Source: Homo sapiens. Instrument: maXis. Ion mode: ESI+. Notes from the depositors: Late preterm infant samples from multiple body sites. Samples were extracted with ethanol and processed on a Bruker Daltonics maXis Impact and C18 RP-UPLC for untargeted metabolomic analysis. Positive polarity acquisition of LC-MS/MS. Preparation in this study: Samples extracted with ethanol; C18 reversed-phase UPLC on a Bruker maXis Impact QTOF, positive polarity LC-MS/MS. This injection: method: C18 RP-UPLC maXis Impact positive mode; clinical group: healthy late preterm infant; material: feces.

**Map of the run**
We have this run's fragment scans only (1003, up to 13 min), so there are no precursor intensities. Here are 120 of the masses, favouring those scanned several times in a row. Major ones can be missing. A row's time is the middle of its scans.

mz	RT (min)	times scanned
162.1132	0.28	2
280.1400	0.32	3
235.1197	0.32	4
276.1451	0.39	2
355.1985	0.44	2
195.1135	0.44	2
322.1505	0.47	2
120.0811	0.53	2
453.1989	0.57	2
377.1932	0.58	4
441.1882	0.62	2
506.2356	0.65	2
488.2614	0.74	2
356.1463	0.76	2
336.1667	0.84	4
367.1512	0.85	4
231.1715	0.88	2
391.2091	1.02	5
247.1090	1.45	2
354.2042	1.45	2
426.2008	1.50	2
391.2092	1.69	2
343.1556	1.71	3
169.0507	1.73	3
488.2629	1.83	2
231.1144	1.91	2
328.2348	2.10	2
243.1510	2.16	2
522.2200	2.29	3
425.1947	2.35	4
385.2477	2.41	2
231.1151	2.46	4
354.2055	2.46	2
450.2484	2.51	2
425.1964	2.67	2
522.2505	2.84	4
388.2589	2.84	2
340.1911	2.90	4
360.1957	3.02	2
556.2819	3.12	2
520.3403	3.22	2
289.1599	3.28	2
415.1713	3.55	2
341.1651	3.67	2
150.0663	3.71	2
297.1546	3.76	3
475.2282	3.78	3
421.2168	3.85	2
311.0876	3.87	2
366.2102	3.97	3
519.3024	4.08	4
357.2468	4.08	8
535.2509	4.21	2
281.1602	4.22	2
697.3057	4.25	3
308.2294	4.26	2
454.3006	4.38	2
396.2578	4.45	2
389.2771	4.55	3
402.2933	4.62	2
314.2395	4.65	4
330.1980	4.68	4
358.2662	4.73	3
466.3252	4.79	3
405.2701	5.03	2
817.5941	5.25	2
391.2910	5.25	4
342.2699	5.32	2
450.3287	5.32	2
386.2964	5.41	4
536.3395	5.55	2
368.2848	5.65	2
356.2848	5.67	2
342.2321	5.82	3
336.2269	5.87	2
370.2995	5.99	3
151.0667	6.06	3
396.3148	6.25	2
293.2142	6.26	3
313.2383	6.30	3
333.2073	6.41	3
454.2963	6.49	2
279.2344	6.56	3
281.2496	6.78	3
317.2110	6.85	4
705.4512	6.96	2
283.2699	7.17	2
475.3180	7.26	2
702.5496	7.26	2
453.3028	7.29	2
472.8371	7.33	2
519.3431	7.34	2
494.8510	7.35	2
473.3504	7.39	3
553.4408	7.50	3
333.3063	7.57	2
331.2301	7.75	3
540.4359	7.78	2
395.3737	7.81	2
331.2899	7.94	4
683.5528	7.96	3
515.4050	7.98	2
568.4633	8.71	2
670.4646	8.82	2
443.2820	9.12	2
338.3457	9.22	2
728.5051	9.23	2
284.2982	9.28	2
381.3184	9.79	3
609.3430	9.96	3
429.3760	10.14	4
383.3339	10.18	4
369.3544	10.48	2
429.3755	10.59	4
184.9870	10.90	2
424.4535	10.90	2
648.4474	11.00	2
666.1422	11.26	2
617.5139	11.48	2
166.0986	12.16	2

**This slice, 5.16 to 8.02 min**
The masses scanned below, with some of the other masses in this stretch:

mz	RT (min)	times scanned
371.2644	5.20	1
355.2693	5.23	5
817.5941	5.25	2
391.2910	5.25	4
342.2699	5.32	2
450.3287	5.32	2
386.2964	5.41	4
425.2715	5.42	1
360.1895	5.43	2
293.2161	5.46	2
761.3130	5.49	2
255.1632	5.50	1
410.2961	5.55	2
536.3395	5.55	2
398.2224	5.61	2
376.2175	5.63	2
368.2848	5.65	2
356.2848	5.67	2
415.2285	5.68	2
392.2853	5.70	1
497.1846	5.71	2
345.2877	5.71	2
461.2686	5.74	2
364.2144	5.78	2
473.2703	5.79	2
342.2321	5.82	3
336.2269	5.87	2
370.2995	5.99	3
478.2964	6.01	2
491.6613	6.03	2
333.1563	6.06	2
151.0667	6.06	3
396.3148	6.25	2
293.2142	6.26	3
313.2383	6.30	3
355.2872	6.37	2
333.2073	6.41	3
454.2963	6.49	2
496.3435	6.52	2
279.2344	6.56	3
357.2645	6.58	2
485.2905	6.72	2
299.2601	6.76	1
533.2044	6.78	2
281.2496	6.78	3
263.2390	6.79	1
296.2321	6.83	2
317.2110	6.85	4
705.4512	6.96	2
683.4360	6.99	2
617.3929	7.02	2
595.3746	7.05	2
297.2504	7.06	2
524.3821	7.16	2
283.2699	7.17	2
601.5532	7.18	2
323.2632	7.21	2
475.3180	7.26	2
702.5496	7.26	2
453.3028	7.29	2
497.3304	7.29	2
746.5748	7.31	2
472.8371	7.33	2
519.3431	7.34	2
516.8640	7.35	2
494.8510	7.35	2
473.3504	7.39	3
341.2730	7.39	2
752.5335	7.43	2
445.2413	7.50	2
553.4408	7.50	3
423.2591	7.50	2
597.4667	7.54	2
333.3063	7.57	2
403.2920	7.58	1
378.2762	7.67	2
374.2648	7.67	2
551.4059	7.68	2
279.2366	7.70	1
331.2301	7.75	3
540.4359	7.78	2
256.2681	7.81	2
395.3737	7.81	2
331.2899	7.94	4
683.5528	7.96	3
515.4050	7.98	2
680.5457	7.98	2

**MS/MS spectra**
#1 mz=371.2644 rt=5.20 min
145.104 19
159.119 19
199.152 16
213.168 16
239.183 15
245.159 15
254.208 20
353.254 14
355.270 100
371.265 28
Formula only (level 4): ion C21H39O3S+; adduct uncertain.
Assigned peaks: 371.265 = precursor; 353.254 = C21H37O2S+ loss of H2O; 245.159 = C13H25O2S+; 239.183 = C15H27S+; 213.168 = C13H25S+; 199.152 = C12H23S+

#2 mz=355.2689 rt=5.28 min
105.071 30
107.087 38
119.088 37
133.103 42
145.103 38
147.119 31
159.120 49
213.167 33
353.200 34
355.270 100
No formula scored well. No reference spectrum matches.

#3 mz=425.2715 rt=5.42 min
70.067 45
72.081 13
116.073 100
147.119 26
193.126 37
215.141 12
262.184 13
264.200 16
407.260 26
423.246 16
Mass differences fit H2O to 407.260. Small ions: 72.081 C4H10N+. No formula scored well. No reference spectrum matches.

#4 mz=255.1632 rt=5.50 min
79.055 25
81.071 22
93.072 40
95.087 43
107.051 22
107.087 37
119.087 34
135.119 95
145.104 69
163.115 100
Small ions: 95.087 C7H11+, 81.071 C6H9+, 79.055 C6H7+. No formula scored well. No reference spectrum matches.

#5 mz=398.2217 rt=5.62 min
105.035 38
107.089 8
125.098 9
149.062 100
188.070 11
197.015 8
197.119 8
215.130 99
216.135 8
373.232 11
Ion formula probably C20H32NO7+. This scan alone may not settle the call. Some main peaks are unassigned, so the spectrum may be mixed.

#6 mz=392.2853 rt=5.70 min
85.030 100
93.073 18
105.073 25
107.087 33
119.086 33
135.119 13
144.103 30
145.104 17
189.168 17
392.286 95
Small ions: 144.103 C7H14NO2+, 119.086 C9H11+, 107.087 C8H11+. No formula scored well. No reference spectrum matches.

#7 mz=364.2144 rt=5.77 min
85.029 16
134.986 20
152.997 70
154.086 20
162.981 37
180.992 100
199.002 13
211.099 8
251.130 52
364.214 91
Small ions: 85.029 C4H5O2+. No formula scored well. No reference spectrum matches.

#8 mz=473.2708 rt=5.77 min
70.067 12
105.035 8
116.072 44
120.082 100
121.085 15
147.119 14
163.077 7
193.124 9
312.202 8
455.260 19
Mass differences fit H2O to 455.260. Small ions: 120.082 C8H10N+, 116.072 C5H10NO2+. No formula scored well. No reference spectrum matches.

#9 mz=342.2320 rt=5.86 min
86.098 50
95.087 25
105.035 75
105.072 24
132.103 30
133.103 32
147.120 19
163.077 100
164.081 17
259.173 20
Small ions: 132.103 C6H14NO2+, 86.098 C5H12N+. No formula scored well. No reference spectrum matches.

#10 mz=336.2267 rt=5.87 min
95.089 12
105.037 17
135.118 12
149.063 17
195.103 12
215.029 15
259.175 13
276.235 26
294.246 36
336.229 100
Small ions: 135.118 C10H15+. No formula scored well. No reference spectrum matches.

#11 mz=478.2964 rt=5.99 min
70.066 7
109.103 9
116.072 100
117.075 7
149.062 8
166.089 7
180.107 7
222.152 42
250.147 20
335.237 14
Small ions: 116.072 C5H10NO2+, 70.066 C4H8N+. No formula scored well. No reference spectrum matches.

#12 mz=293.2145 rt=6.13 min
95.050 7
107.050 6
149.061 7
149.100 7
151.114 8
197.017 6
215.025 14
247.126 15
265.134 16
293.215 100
No formula scored well. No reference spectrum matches.

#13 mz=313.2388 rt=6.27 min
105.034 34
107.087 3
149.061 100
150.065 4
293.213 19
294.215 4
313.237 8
Tentative formulas, best first: C18H33O4+, score 0.90. Top candidate: [M+H]+ of C18H32O4. Assuming C18H33O4+: fragments: 149.061 C9H9O2+, 105.034 C7H5O+. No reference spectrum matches.

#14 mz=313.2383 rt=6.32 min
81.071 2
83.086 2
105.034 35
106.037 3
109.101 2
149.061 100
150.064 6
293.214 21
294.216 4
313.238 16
Tentative formulas, best first: C18H33O4+, score 0.34. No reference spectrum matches.

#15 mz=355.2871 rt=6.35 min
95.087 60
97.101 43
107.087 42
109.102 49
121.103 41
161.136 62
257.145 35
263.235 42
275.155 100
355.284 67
Small ions: 109.102 C8H13+, 95.087 C7H11+. No formula scored well. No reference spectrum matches.

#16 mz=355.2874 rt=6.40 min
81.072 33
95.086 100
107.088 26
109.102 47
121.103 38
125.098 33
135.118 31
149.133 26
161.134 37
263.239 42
Ion C21H39O4+, likely [M+H]+ of C21H38O4; structure open.
Assigned peaks: 263.239 = C18H31O+ loss of C3H8O3; 161.134 = C12H17+; 149.133 = C11H17+; 135.118 = C10H15+; 121.103 = C9H13+; 109.102 = C8H13+; 95.086 = C7H11+

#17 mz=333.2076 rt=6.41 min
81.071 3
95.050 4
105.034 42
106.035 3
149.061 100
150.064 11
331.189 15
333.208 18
Tentative formulas, best first: C20H29O4+, score 0.44. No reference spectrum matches.

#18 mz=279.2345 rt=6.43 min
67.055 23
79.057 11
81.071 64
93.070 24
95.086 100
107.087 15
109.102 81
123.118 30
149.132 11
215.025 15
Probably FA 18:3, C18H30O2, as [M+H]+.
Assigned peaks: 123.118 = C9H15+; 109.102 = C8H13+; 107.087 = C8H11+; 95.086 = C7H11+; 93.070 = C7H9+; 81.071 = C6H9+; 67.055 = C5H7+

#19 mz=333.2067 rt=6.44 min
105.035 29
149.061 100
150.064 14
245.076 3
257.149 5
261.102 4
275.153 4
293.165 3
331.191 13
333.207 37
Ion formula probably C18H30NaO4+. Another ion of the same compound would help confirm this.
Assigned peaks: 333.207 = precursor; 149.061 = C9H9O2+; 105.035 = C7H5O+

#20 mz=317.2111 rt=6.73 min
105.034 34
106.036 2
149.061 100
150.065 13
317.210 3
Ion C18H30NaO3+, likely [M+Na]+ of C18H30O3; structure open. Another ion of the same compound would help confirm this.
Assigned peaks: 317.210 = precursor; 149.061 = C9H9O2+; 105.034 = C7H5O+

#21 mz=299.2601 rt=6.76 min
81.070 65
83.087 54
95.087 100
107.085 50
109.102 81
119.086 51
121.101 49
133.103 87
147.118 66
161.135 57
Tentatively the lipid FA 18:1;O (C18H34O3, [M+H]+).
Assigned peaks: 147.118 = C11H15+; 133.103 = C10H13+; 121.101 = C9H13+; 119.086 = C9H11+; 109.102 = C8H13+; 107.085 = C8H11+; 95.087 = C7H11+; 83.087 = C6H11+; 81.070 = C6H9+

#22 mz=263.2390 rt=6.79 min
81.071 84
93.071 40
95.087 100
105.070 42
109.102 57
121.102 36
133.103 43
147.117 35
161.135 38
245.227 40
Elutes with scan 21, and together they fit one molecule, C18H34O3, as [M+H]+ there and [M+H-2H2O]+ here. That would make the ion C18H31O+.
Assigned peaks: 245.227 = C18H29+ loss of H2O; 147.117 = C11H15+; 133.103 = C10H13+; 121.102 = C9H13+; 109.102 = C8H13+; 105.070 = C8H9+; 95.087 = C7H11+; 93.071 = C7H9+; 81.071 = C6H9+

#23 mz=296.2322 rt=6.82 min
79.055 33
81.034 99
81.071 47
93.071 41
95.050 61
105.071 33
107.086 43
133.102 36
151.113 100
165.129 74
Tentatively the lipid FA 18:3;O (C18H30O3, [M+H]+). What was isolated is the M+1 isotope of that ion.

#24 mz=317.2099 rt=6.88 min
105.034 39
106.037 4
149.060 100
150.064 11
Ion formula probably C18H30NaO3+. Another ion of the same compound would help confirm this.
Assigned peaks: 149.060 = C9H9O2+; 105.034 = C7H5O+

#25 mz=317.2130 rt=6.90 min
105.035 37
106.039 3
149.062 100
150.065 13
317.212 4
Ion formula probably C20H29O3+. This spectrum alone may not be enough to confirm it. Some main peaks are unassigned, so the spectrum may be mixed.

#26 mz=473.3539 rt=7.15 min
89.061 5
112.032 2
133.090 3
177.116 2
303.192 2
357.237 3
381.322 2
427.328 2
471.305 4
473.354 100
No formula scored well. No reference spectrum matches.

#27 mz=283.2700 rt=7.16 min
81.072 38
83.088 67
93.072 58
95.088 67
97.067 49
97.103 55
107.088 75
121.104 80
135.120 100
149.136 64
No formula scored well. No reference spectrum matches.

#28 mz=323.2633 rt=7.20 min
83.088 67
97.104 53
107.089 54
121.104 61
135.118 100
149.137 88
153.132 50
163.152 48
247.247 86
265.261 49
No formula scored well. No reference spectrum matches.

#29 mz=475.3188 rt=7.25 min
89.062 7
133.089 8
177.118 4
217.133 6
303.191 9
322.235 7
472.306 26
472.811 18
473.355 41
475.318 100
Ion formula probably C27H43N2O5+. This spectrum alone may not be enough to confirm it.

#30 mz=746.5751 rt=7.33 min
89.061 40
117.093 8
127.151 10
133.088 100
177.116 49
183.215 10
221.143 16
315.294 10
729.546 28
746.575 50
Ion formula probably C41H81NO8P+. This spectrum alone may not be enough to confirm it.
Assigned peaks: 746.575 = precursor; 729.546 = C41H78O8P+ loss of NH3; 221.143 = C13H19NO2+•; 177.116 = C11H15NO+•

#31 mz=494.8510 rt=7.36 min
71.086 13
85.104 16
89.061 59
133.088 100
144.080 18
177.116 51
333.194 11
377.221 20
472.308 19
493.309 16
Small ions: 71.086 C5H11+. No formula scored well. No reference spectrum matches.

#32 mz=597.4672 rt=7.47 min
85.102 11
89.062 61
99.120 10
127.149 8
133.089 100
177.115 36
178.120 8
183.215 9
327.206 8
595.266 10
Small ions: 127.149 C9H19+, 85.102 C6H13+. No formula scored well. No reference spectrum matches.

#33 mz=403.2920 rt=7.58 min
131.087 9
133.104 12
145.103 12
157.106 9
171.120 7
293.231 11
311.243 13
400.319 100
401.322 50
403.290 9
Small ions: 131.087 C10H11+. No formula scored well. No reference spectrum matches.

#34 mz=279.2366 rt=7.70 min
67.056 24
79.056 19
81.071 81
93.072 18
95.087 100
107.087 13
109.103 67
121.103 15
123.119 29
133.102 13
No formula scored well. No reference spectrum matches.

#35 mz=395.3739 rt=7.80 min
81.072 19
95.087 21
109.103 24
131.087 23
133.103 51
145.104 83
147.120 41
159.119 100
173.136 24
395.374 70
Small ions: 131.087 C10H11+. No formula scored well. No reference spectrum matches.

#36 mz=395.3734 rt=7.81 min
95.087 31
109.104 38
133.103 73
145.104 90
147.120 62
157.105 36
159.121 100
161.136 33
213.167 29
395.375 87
No formula scored well. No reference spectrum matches.

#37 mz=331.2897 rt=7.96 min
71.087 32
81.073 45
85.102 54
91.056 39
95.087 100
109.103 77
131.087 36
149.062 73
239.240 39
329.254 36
Small ions: 85.102 C6H13+. No formula scored well. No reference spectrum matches.

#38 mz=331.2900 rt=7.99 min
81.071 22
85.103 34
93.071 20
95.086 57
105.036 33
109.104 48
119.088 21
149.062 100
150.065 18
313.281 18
Small ions: 95.086 C7H11+, 93.071 C7H9+, 81.071 C6H9+. No formula scored well. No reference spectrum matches.

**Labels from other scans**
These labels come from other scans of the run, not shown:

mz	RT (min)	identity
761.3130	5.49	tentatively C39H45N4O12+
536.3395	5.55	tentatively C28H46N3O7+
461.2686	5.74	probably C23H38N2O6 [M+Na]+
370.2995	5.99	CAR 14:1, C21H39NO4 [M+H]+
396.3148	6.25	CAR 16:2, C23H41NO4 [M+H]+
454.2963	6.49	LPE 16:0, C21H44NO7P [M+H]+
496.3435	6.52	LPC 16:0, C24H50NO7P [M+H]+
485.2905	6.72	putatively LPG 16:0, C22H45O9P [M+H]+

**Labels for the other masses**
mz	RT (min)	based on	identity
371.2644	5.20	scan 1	C21H39O3S+
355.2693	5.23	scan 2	not assigned
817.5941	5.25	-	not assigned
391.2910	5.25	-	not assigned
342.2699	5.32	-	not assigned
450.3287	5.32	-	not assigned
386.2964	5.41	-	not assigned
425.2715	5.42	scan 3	not assigned
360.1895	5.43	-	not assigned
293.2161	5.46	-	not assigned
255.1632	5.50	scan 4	not assigned
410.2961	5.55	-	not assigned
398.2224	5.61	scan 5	tentatively C20H32NO7+ (the spectrum may be mixed)
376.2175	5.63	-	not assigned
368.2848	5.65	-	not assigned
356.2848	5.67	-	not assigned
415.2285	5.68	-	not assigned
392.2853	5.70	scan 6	not assigned
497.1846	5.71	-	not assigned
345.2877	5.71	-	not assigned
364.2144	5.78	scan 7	not assigned
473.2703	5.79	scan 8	not assigned
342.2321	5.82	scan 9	not assigned
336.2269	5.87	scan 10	not assigned
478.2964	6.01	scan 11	not assigned
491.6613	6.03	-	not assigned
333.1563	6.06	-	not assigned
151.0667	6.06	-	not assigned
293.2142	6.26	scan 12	not assigned
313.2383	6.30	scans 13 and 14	not assigned
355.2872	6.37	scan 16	probably C21H38O4 [M+H]+
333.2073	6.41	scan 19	tentatively C18H30NaO4+
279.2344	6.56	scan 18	likely FA 18:3, C18H30O2 [M+H]+
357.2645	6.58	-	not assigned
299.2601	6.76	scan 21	tentatively FA 18:1;O, C18H34O3 [M+H]+
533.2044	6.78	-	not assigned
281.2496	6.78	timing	probably [M+H-H2O]+ of the molecule that gives 299.2601 (tentatively FA 18:1;O)
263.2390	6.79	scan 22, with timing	probably [M+H-2H2O]+ of the molecule that gives 299.2601 (tentatively FA 18:1;O)
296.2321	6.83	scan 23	perhaps an isotope peak of C18H31O3+
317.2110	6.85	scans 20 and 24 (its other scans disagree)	probably C18H30O3 [M+Na]+
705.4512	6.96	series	probably an ethoxylated polymer, one of a series with steps of C2H4O
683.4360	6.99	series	probably an ethoxylated polymer, one of a series with steps of C2H4O
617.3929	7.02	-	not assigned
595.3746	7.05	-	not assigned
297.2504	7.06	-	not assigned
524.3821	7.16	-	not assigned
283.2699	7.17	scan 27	not assigned
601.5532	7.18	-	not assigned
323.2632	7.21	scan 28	not assigned
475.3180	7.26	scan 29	tentatively C27H43N2O5+
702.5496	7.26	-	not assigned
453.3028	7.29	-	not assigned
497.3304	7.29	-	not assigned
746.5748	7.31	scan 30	tentatively C41H81NO8P+
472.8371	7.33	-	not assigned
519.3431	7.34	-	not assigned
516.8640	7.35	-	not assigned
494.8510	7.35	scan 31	not assigned
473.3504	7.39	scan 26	not assigned
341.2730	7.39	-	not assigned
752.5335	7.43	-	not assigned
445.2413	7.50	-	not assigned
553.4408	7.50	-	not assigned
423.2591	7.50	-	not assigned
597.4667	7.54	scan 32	not assigned
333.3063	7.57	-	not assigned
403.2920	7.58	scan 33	not assigned
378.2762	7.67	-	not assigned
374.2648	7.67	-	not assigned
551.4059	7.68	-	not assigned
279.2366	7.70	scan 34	not assigned
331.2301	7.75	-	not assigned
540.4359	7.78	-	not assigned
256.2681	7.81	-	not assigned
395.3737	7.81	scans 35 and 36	not assigned
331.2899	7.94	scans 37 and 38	not assigned
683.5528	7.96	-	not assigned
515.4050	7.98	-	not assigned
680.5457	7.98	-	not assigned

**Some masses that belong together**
- At 6.76 min, 3 masses probably come from one molecule, tentatively FA 18:1;O (C18H34O3): 299.2601 [M+H]+, 281.2496 [M+H-H2O]+ and 263.2390 [M+H-2H2O]+.